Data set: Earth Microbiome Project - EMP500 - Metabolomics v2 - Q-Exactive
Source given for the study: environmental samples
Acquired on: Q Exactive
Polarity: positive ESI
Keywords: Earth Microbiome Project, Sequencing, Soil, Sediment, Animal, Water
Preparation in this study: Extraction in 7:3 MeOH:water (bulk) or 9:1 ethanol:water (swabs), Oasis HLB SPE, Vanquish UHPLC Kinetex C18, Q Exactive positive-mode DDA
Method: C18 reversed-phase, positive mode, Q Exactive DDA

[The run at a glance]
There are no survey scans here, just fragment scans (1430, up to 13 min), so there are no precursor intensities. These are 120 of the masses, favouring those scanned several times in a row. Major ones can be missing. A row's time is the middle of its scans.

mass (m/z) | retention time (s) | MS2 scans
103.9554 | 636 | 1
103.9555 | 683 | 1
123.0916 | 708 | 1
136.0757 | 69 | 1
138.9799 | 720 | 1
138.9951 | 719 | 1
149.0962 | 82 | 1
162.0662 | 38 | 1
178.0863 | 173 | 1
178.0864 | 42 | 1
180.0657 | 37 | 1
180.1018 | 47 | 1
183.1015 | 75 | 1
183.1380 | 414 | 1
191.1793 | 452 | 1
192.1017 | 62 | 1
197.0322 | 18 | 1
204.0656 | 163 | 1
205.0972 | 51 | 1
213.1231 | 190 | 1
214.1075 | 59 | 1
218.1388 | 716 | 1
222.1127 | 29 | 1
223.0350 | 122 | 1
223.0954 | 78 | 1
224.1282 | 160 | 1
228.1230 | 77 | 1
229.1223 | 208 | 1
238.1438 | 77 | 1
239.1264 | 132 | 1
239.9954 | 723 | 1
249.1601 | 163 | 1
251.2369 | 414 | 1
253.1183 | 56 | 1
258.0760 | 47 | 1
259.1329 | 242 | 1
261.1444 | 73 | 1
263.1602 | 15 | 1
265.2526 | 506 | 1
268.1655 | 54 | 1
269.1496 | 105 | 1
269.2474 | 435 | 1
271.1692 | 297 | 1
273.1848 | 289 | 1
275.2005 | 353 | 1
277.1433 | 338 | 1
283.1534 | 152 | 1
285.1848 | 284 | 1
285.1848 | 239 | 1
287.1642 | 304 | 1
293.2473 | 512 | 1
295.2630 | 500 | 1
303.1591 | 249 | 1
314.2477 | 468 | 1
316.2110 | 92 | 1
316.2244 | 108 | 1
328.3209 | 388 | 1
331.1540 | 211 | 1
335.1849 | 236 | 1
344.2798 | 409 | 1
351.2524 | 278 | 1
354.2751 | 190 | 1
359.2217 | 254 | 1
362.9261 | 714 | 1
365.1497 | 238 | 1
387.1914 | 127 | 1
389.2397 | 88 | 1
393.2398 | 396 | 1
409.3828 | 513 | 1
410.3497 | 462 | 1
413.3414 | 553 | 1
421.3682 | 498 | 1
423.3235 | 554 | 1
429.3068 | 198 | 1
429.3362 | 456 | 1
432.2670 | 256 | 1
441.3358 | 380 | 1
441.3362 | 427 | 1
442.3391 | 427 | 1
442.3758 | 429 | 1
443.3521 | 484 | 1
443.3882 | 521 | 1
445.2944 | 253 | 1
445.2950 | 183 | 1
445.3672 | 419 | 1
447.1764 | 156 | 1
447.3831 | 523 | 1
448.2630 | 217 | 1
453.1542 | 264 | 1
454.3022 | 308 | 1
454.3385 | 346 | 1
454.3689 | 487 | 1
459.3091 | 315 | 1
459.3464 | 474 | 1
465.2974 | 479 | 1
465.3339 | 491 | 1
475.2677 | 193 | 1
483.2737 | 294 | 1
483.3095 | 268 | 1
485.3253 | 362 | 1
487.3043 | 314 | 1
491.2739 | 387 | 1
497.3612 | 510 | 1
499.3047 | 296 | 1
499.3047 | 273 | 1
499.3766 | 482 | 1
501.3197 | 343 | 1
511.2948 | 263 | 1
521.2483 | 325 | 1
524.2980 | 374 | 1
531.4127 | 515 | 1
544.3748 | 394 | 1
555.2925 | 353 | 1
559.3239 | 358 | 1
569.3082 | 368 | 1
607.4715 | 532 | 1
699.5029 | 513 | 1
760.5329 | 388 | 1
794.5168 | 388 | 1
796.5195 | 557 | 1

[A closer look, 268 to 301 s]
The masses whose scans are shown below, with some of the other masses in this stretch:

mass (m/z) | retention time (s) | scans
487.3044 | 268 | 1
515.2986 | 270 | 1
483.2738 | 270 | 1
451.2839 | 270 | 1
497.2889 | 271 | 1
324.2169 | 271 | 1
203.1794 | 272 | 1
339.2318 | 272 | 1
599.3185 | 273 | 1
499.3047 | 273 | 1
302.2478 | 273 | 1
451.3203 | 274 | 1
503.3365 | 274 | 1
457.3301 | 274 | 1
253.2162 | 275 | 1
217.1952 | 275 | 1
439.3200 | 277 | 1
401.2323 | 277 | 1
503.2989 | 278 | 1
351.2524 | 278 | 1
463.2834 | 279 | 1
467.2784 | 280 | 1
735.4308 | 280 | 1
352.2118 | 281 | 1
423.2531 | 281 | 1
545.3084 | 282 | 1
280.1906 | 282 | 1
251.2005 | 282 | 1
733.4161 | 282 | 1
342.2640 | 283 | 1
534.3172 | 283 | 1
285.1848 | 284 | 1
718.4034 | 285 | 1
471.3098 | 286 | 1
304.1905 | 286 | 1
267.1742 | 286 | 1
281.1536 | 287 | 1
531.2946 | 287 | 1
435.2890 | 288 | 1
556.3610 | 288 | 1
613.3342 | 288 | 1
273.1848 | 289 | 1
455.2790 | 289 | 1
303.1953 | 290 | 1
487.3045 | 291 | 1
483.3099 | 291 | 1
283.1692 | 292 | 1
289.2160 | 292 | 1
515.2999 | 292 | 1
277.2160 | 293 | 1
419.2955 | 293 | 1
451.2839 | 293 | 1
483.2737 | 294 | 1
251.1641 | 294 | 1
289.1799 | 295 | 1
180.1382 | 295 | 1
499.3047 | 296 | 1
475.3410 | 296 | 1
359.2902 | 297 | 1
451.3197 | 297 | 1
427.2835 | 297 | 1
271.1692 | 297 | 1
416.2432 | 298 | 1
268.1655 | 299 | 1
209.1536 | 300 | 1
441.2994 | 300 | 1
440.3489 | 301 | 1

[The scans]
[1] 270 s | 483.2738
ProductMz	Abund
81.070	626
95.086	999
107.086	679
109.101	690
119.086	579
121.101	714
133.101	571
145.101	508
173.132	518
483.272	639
Ion formula probably C29H39O6+. Estimated probability 0.61.
Peaks: m/z 81.070 C6H9+ | m/z 95.086 C7H11+ | m/z 107.086 C8H11+ | m/z 109.101 C8H13+ | m/z 119.086 C9H11+ | m/z 483.272 C29H39O6+ (precursor)

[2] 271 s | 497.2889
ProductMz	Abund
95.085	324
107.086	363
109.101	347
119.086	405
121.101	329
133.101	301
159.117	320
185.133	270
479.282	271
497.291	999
Ion formula C30H41O6+; adduct and structure open. Estimated probability 1.00.
Peaks: m/z 95.085 C7H11+ | m/z 107.086 C8H11+ | m/z 109.101 C8H13+ | m/z 119.086 C9H11+ | m/z 185.133 C14H17+ | m/z 497.291 C30H41O6+ (precursor)

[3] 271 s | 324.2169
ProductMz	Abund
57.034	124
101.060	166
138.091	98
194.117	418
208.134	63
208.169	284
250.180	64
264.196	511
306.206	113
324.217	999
Ion formula C18H30NO4+; adduct and structure open. Estimated probability 0.99.
Peaks: m/z 57.034 C3H5O+ | m/z 101.060 C5H9O2+ | m/z 138.091 C8H12NO+ | m/z 194.117 C11H16NO2+ | m/z 208.169 C13H22NO+ | m/z 250.180 C15H24NO2+ | m/z 264.196 C16H26NO2+ | m/z 306.206 C18H28NO3+ | m/z 324.217 C18H30NO4+ (precursor)

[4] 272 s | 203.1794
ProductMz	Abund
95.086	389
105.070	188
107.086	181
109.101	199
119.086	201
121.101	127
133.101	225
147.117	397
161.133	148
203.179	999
Ion formula C15H23+; adduct and structure open. Estimated probability 1.00.
Peaks: m/z 95.086 C7H11+ | m/z 105.070 C8H9+ | m/z 107.086 C8H11+ | m/z 109.101 C8H13+ | m/z 119.086 C9H11+ | m/z 203.179 C15H23+ (precursor)

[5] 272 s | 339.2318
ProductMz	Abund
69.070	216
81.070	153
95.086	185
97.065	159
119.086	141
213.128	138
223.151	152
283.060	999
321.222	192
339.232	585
Ion formula probably C23H31O2+. Estimated probability 0.80.
Peaks: m/z 69.070 C5H9+ | m/z 81.070 C6H9+ | m/z 95.086 C7H11+ | m/z 97.065 C6H9O+ | m/z 119.086 C9H11+ | m/z 213.128 C15H17O+ | m/z 321.222 C23H29O+ | m/z 339.232 C23H31O2+ (precursor)

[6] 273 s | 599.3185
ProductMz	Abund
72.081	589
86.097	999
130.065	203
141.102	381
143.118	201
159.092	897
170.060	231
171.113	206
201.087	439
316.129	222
Ion formula probably C30H43N6O7+. Estimated probability 0.79.
Peaks: m/z 72.081 C4H10N+ | m/z 86.097 C5H12N+ | m/z 130.065 C9H8N+ | m/z 141.102 C7H13N2O+ | m/z 143.118 C7H15N2O+ | m/z 159.092 C10H11N2+ | m/z 170.060 C11H8NO+ | m/z 171.113 C8H15N2O2+ | m/z 201.087 C8H13N2O4+ | m/z 316.129 C16H18N3O4+

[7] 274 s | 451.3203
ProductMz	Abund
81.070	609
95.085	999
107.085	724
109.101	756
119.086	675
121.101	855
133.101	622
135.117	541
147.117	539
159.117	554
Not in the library, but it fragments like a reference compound (CC(=CCCC(C)C1CCC2(C)C3=CCC4C(C)(C)C(=O)CCC4(C)C3CCC12C)C(=O)O) offset by -4.0313 = -H4. So [M+H]+ of C30H42O3. Probably four fewer hydrogens (two more double bonds or rings); the site is not known. The formula is firmer than the structure.
Peaks: m/z 81.070 C6H9+ | m/z 95.085 C7H11+ | m/z 107.085 C8H11+ | m/z 109.101 C8H13+ | m/z 119.086 C9H11+

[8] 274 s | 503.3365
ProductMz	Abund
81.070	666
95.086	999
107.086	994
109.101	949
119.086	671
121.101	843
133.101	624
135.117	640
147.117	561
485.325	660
Ion formula C30H47O6+; adduct and structure open. Estimated probability 0.99.
Peaks: m/z 81.070 C6H9+ | m/z 95.086 C7H11+ | m/z 107.086 C8H11+ | m/z 109.101 C8H13+ | m/z 119.086 C9H11+ | m/z 485.325 C30H45O5+

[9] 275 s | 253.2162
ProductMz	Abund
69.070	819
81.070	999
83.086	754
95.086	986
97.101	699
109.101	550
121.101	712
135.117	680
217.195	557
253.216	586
Ion formula C16H29O2+; adduct and structure open. Estimated probability 1.00. Likely class: Fatty Acyls.
Peaks: m/z 69.070 C5H9+ | m/z 81.070 C6H9+ | m/z 83.086 C6H11+ | m/z 95.086 C7H11+ | m/z 97.101 C7H13+ | m/z 109.101 C8H13+ | m/z 217.195 C16H25+ | m/z 253.216 C16H29O2+ (precursor)

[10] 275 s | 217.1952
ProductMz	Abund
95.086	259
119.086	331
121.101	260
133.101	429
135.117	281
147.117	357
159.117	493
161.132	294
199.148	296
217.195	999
Ion formula C16H25+; adduct and structure open. Estimated probability 1.00.
Peaks: m/z 95.086 C7H11+ | m/z 119.086 C9H11+ | m/z 217.195 C16H25+ (precursor)

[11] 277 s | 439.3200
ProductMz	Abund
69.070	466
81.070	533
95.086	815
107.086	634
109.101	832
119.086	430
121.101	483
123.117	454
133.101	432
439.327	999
Level 3: related to the [M+H-H2O]+ ion of enoxolone, CC1(C(=O)O)CCC2(C)CCC3(C)C(=CC(=O)C4C5(C)CCC(O)C(C)(C)C5CCC43C)C2C1, with -CH2 (-14.0157 Da). Ion formula C29H43O3+. The scaffold is a hypothesis.
Peaks: m/z 69.070 C5H9+ | m/z 81.070 C6H9+ | m/z 95.086 C7H11+ | m/z 107.086 C8H11+ | m/z 109.101 C8H13+ | m/z 119.086 C9H11+

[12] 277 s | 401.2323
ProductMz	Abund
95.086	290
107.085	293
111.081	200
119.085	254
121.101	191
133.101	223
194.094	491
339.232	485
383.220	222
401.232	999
Ion formula C24H33O5+; adduct and structure open. Estimated probability 0.99.
Peaks: m/z 95.086 C7H11+ | m/z 107.085 C8H11+ | m/z 111.081 C7H11O+ | m/z 119.085 C9H11+ | m/z 194.094 C11H14O3+• | m/z 339.232 C23H31O2+ | m/z 401.232 C24H33O5+ (precursor)

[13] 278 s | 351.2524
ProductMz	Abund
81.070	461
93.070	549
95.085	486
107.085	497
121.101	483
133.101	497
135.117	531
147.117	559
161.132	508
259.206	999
Ion formula C21H35O4+; adduct and structure open. Estimated probability 1.00.
Peaks: m/z 81.070 C6H9+ | m/z 93.070 C7H9+ | m/z 95.085 C7H11+ | m/z 107.085 C8H11+ | m/z 259.206 C18H27O+

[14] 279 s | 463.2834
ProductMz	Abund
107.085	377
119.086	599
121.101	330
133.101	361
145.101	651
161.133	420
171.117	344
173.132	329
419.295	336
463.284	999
Ion formula probably C30H39O4+. Estimated probability 0.71.
Peaks: m/z 107.085 C8H11+ | m/z 119.086 C9H11+ | m/z 171.117 C13H15+ | m/z 419.295 C29H39O2+ | m/z 463.284 C30H39O4+ (precursor)

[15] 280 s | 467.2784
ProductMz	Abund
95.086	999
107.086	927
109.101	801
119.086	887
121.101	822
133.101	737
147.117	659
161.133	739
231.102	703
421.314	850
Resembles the [M+H]+ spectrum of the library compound (C#CCOC(=O)C1(C)CCC2(C)CCC3(C)C(=C2C1)CC(=O)C1C2(C)CCC(OC(C)=O)C(C)(C)C2CCC13C, m/z 551.3731); the precursor differs by -C6H12. Ion C29H39O5+, neutral C29H38O5. The formula is firmer than the structure.
Peaks: m/z 95.086 C7H11+ | m/z 107.086 C8H11+ | m/z 109.101 C8H13+ | m/z 119.086 C9H11+

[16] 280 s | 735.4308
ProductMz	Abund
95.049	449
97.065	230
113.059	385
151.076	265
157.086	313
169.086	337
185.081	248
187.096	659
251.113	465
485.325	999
Ion formula probably C40H63O12+. Estimated probability 0.80.
Peaks: m/z 95.049 C6H7O+ | m/z 97.065 C6H9O+ | m/z 113.059 C6H9O2+ | m/z 151.076 C9H11O2+ | m/z 157.086 C8H13O3+ | m/z 169.086 C9H13O3+ | m/z 185.081 C9H13O4+ | m/z 187.096 C9H15O4+ | m/z 251.113 C10H19O7+ | m/z 485.325 C30H45O5+

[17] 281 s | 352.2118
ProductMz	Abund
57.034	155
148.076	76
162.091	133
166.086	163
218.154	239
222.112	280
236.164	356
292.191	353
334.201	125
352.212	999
Ion C19H30NO5+, likely [M+H]+ of C19H29NO5; structure open. Estimated probability 0.81.
Peaks: m/z 57.034 C3H5O+ | m/z 148.076 C9H10NO+ | m/z 162.091 C10H12NO+ | m/z 166.086 C9H12NO2+ | m/z 218.154 C14H20NO+ | m/z 222.112 C12H16NO3+ | m/z 236.164 C14H22NO2+ | m/z 292.191 C17H26NO3+ | m/z 334.201 C19H28NO4+ | m/z 352.212 C19H30NO5+ (precursor)

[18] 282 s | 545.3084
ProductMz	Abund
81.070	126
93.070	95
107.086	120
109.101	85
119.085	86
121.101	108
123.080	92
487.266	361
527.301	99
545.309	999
Ion formula probably C29H46NaO8+. Estimated probability 0.53.
Peaks: m/z 81.070 C6H9+ | m/z 93.070 C7H9+ | m/z 107.086 C8H11+ | m/z 109.101 C8H13+ | m/z 119.085 C9H11+ | m/z 123.080 C8H11O+ | m/z 487.266 C26H40NaO7+ | m/z 545.309 C29H46NaO8+ (precursor)

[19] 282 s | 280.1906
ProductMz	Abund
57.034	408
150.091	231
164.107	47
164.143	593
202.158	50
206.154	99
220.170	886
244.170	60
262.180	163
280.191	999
Ion formula C16H26NO3+; adduct and structure open. Estimated probability 1.00.
Peaks: m/z 57.034 C3H5O+ | m/z 150.091 C9H12NO+ | m/z 164.107 C10H14NO+ | m/z 164.143 C11H18N+ | m/z 202.158 C14H20N+ | m/z 206.154 C13H20NO+ | m/z 220.170 C14H22NO+ | m/z 244.170 C16H22NO+ | m/z 262.180 C16H24NO2+ | m/z 280.191 C16H26NO3+ (precursor)

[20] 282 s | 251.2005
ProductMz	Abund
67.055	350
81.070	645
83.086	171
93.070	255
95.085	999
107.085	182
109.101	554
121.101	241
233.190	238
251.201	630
Ion formula C16H27O2+; adduct and structure open. Estimated probability 1.00. Likely class: Fatty Acyls.
Peaks: m/z 67.055 C5H7+ | m/z 81.070 C6H9+ | m/z 83.086 C6H11+ | m/z 93.070 C7H9+ | m/z 95.085 C7H11+ | m/z 107.085 C8H11+ | m/z 109.101 C8H13+ | m/z 233.190 C16H25O+ | m/z 251.201 C16H27O2+ (precursor)

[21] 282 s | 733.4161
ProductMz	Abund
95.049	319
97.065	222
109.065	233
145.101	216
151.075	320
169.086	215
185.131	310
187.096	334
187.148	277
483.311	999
Ion formula probably C40H61O12+. Estimated probability 0.72.
Peaks: m/z 95.049 C6H7O+ | m/z 97.065 C6H9O+ | m/z 109.065 C7H9O+ | m/z 151.075 C9H11O2+ | m/z 169.086 C9H13O3+ | m/z 187.096 C9H15O4+ | m/z 187.148 C14H19+ | m/z 483.311 C30H43O5+

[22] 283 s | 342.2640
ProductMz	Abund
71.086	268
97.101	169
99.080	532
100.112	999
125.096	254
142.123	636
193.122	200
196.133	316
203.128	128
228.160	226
Ion formula C19H36NO4+; adduct and structure open. Estimated probability 0.95.
Peaks: m/z 71.086 C5H11+ | m/z 97.101 C7H13+ | m/z 99.080 C6H11O+ | m/z 100.112 C6H14N+ | m/z 125.096 C8H13O+ | m/z 142.123 C8H16NO+ | m/z 196.133 C11H18NO2+ | m/z 203.128 C10H19O4+ | m/z 228.160 C12H22NO3+

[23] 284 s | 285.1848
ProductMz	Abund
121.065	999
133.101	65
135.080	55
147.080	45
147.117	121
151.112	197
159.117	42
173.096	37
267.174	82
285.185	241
Androsta-1,4-Dien-3,17-Dione, C19H24O2, [M+H]+, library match (level 2). SMILES CC12C=CC(=O)C=C1CCC1C2CCC2(C)C(=O)CCC12. (Steroids and steroid derivatives).
Peaks: m/z 121.065 C8H9O+ | m/z 135.080 C9H11O+ | m/z 147.080 C10H11O+ | m/z 151.112 C10H15O+ | m/z 173.096 C12H13O+ | m/z 267.174 C19H23O+ | m/z 285.185 C19H25O2+ (precursor)

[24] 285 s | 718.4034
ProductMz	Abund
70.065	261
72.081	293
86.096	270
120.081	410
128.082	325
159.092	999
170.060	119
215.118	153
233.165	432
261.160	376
Ion C37H52N9O6+, likely [M+H]+ of C37H51N9O6; structure open. Estimated probability 0.79.
Peaks: m/z 70.065 C4H8N+ | m/z 72.081 C4H10N+ | m/z 86.096 C5H12N+ | m/z 120.081 C8H10N+ | m/z 128.082 C5H10N3O+ | m/z 159.092 C10H11N2+ | m/z 170.060 C11H8NO+ | m/z 215.118 C13H15N2O+ | m/z 233.165 C14H21N2O+ | m/z 261.160 C15H21N2O2+
Chance of each structure for C37H51N9O6 [M+H]+: Pentaminomycin C, CC(C)CC1NC(=O)C(Cc2ccccc2)NC(=O)C(CCCN(O)C(=N)N)NC(=O)C(Cc2c[nH]c3ccccc23)NC(=O)C(C(C)C)NC1=O: 0.22 | other: 0.78

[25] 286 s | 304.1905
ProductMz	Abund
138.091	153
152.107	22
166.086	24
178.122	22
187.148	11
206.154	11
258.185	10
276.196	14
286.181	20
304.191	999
Ion formula C18H26NO3+; adduct and structure open. Estimated probability 0.98.
Peaks: m/z 138.091 C8H12NO+ | m/z 152.107 C9H14NO+ | m/z 166.086 C9H12NO2+ | m/z 178.122 C11H16NO+ | m/z 187.148 C14H19+ | m/z 206.154 C13H20NO+ | m/z 258.185 C17H24NO+ | m/z 276.196 C17H26NO2+ | m/z 304.191 C18H26NO3+ (precursor)

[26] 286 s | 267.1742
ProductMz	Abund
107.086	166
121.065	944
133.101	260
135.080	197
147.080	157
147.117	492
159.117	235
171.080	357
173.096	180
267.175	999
Elutes with scan 23, and the two masses fit one molecule, C19H24O2, as [M+H]+ there and [M+H-H2O]+ here. So this ion is probably C19H23O+.
Peaks: m/z 107.086 C8H11+ | m/z 121.065 C8H9O+ | m/z 135.080 C9H11O+ | m/z 147.080 C10H11O+ | m/z 171.080 C12H11O+ | m/z 173.096 C12H13O+ | m/z 267.175 C19H23O+ (precursor)

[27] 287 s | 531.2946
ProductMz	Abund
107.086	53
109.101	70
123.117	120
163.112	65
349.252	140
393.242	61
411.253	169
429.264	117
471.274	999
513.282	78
Ion formula C30H43O8+; adduct and structure open. Estimated probability 0.99.
Peaks: m/z 107.086 C8H11+ | m/z 109.101 C8H13+ | m/z 163.112 C11H15O+ | m/z 349.252 C25H33O+ | m/z 393.242 C26H33O3+ | m/z 411.253 C26H35O4+ | m/z 429.264 C26H37O5+ | m/z 471.274 C28H39O6+

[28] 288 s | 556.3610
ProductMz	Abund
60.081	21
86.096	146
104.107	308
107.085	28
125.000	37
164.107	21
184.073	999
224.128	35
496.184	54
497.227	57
A weak lead: LPC 18:0;O2, C26H54NO9P, [M+H]+. Estimated probability 0.88.
Peaks: m/z 86.096 C5H12N+ | m/z 104.107 C5H14NO+ | m/z 184.073 C5H15NO4P+

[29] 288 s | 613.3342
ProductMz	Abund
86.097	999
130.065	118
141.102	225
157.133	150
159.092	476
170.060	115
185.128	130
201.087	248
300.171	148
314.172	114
Ion C31H45N6O7+, likely [M+H]+ of C31H44N6O7; structure open. Estimated probability 0.82.
Peaks: m/z 86.097 C5H12N+ | m/z 130.065 C9H8N+ | m/z 141.102 C7H13N2O+ | m/z 157.133 C8H17N2O+ | m/z 159.092 C10H11N2+ | m/z 170.060 C11H8NO+ | m/z 185.128 C9H17N2O2+ | m/z 201.087 C8H13N2O4+ | m/z 300.171 C17H22N3O2+ | m/z 314.172 C14H24N3O5+
Chance of each structure for C31H44N6O7 [M+H]+: CC(C)CC(NC(=O)C(C)N)C(=O)NC(CC(C)C)C(=O)NC(Cc1c[nH]c2ccccc12)C(=O)NC(C=O)C=CC(=O)O: 0.09 | C=C(C)CC(NC(=O)C(NC(=O)C(C)N)C(C)CC)C(=O)NC(Cc1c[nH]c2ccccc12)C(=O)NC(C=O)CCC(=O)O: 0.08 | CCC(C)C1NC(=O)C(Cc2c[nH]c3ccccc23)NC(=O)C(CC(C)C)NC(=O)C(CCC(=O)O)NC(=O)CN(C)C1=O (in silico): 0.04 | CC(C)CC1NC(=O)C(Cc2c[nH]c3ccccc23)NC(=O)C(CC(C)C)NC(=O)C(CCC(=O)O)NC(=O)C(C)NC1=O (in silico): 0.03 | CCC(C)C1NC(=O)C(C)NC(=O)C(CCC(=O)O)NC(=O)C(CC(C)C)NC(=O)C(Cc2c[nH]c3ccccc23)NC1=O (in silico): 0.03 | other: 0.73

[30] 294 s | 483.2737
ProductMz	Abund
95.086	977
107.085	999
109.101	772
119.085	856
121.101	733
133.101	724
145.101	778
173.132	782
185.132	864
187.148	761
Ion formula probably C29H39O6+. Estimated probability 0.61.
Peaks: m/z 95.086 C7H11+ | m/z 107.085 C8H11+ | m/z 109.101 C8H13+ | m/z 119.085 C9H11+ | m/z 185.132 C14H17+ | m/z 187.148 C14H19+

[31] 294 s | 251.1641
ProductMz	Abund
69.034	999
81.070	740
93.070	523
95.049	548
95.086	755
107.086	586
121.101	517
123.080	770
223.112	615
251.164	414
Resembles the [M+H-H2O]+ spectrum of FA 18:3;O2 (m/z 293.2111); the precursor differs by -C3H6. Ion formula C15H23O3+. Treat the relationship as a lead only.
Peaks: m/z 69.034 C4H5O+ | m/z 81.070 C6H9+ | m/z 93.070 C7H9+ | m/z 95.049 C6H7O+ | m/z 95.086 C7H11+ | m/z 107.086 C8H11+ | m/z 123.080 C8H11O+ | m/z 251.164 C15H23O3+ (precursor)

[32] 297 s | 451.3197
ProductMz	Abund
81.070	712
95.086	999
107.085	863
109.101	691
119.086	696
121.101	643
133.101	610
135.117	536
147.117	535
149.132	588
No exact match. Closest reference: a known compound, CC1(C(=O)O)CCC2(C)CCC3(C)C(=C2C1)CC(=O)C1C2(C)CCC(=O)C(C)(C)C2CCC13C ([M+H]+ 469.3312), shifted by -18.0106 (-H2O). That gives C30H43O3+. Treat the relationship as a lead only.
Peaks: m/z 81.070 C6H9+ | m/z 95.086 C7H11+ | m/z 107.085 C8H11+ | m/z 109.101 C8H13+ | m/z 119.086 C9H11+ | m/z 149.132 C11H17+

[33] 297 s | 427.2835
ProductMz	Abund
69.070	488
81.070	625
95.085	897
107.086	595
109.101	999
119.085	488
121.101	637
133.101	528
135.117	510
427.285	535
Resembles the [M+H]+ spectrum of a known compound (CC1(C(=O)O)CCC2(C)CCC3(C)C(=C2C1)CC(=O)C1C2(C)CCC(=O)C(C)(C)C2CCC13C, m/z 469.3312); the precursor differs by -C3H6. So [M+H]+ of C27H38O4. The formula is firmer than the structure.
Peaks: m/z 69.070 C5H9+ | m/z 81.070 C6H9+ | m/z 95.085 C7H11+ | m/z 107.086 C8H11+ | m/z 109.101 C8H13+ | m/z 119.085 C9H11+ | m/z 427.285 C27H39O4+ (precursor)

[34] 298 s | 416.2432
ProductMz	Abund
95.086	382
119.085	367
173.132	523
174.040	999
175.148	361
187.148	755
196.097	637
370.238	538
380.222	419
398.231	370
Ion C24H34NO5+, likely [M+H]+ of C24H33NO5; structure open. Estimated probability 0.92.
Peaks: m/z 95.086 C7H11+ | m/z 119.085 C9H11+ | m/z 174.040 C6H8NO5+ | m/z 175.148 C13H19+ | m/z 187.148 C14H19+ | m/z 196.097 C10H14NO3+ | m/z 370.238 C23H32NO3+ | m/z 380.222 C24H30NO3+

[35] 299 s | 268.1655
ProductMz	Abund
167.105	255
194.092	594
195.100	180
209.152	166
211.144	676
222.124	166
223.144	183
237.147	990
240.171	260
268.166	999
Ion formula C13H22N3O3+; adduct and structure open. Estimated probability 0.94.
Peaks: m/z 167.105 C8H13N3O+• | m/z 194.092 C9H12N3O2+ | m/z 195.100 C9H13N3O2+• | m/z 209.152 C11H19N3O+• | m/z 211.144 C11H19N2O2+ | m/z 222.124 C11H16N3O2+ | m/z 223.144 C12H19N2O2+ | m/z 237.147 C12H19N3O2+• | m/z 240.171 C12H22N3O2+ | m/z 268.166 C13H22N3O3+ (precursor)

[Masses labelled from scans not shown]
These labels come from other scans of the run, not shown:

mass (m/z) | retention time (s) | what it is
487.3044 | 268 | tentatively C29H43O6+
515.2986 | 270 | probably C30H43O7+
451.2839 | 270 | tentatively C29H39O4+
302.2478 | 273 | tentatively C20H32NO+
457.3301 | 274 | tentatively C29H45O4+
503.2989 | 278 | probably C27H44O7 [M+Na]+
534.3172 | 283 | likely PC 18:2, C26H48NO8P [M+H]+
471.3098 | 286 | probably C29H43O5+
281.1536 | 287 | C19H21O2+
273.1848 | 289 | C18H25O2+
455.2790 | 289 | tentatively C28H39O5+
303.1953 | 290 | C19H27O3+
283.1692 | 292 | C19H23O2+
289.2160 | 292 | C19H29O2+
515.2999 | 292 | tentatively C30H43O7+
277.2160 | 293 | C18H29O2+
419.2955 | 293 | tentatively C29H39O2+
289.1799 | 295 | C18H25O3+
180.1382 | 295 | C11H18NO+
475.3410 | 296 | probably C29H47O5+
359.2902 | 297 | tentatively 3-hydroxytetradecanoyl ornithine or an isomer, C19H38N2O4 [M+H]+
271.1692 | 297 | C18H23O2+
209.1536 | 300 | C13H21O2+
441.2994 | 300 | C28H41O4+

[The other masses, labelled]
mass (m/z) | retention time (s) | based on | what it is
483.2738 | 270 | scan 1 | tentatively C29H39O6+
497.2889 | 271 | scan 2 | C30H41O6+
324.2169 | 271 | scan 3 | C18H30NO4+
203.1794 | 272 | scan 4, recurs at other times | C15H23+ (perhaps background, or a peak's tail)
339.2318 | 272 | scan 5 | tentatively C23H31O2+
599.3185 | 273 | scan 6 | tentatively C30H43N6O7+
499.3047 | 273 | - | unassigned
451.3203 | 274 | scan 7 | probably C30H42O3 [M+H]+
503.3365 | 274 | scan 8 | C30H47O6+
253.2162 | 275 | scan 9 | C16H29O2+
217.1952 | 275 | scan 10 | C16H25+
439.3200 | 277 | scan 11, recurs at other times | C29H43O3+ (perhaps background, or a peak's tail)
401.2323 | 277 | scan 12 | C24H33O5+
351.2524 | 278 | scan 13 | C21H35O4+
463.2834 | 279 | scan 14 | tentatively C30H39O4+
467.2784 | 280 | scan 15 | probably C29H38O5 [M+H]+
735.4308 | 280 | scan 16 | tentatively C40H63O12+
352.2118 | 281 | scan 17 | probably C19H29NO5 [M+H]+
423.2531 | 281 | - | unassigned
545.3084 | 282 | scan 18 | tentatively C29H46NaO8+
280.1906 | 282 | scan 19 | C16H26NO3+
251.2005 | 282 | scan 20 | C16H27O2+
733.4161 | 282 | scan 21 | tentatively C40H61O12+
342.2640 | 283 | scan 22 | C19H36NO4+
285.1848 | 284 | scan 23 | putatively Androsta-1,4-Dien-3,17-Dione, C19H24O2 [M+H]+
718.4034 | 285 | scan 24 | probably C37H51N9O6 [M+H]+
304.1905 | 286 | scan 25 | C18H26NO3+
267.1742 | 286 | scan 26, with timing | probably [M+H-H2O]+ of the molecule that gives 285.1848 (putatively Androsta-1,4-Dien-3,17-Dione)
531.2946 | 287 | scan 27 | C30H43O8+
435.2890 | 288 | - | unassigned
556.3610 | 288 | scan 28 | tentatively LPC 18:0;O2, C26H54NO9P [M+H]+
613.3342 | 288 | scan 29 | probably C31H44N6O7 [M+H]+
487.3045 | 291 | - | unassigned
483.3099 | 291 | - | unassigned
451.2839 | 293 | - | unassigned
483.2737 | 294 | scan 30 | tentatively C29H39O6+
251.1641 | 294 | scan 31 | C15H23O3+
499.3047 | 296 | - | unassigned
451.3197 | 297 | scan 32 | C30H43O3+
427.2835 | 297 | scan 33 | probably C27H38O4 [M+H]+
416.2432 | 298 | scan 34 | probably C24H33NO5 [M+H]+
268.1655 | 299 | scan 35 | C13H22N3O3+
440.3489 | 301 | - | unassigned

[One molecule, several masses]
- At 284 s, 2 masses probably come from one molecule, putatively Androsta-1,4-Dien-3,17-Dione (C19H24O2): 285.1848 [M+H]+ and 267.1742 [M+H-H2O]+.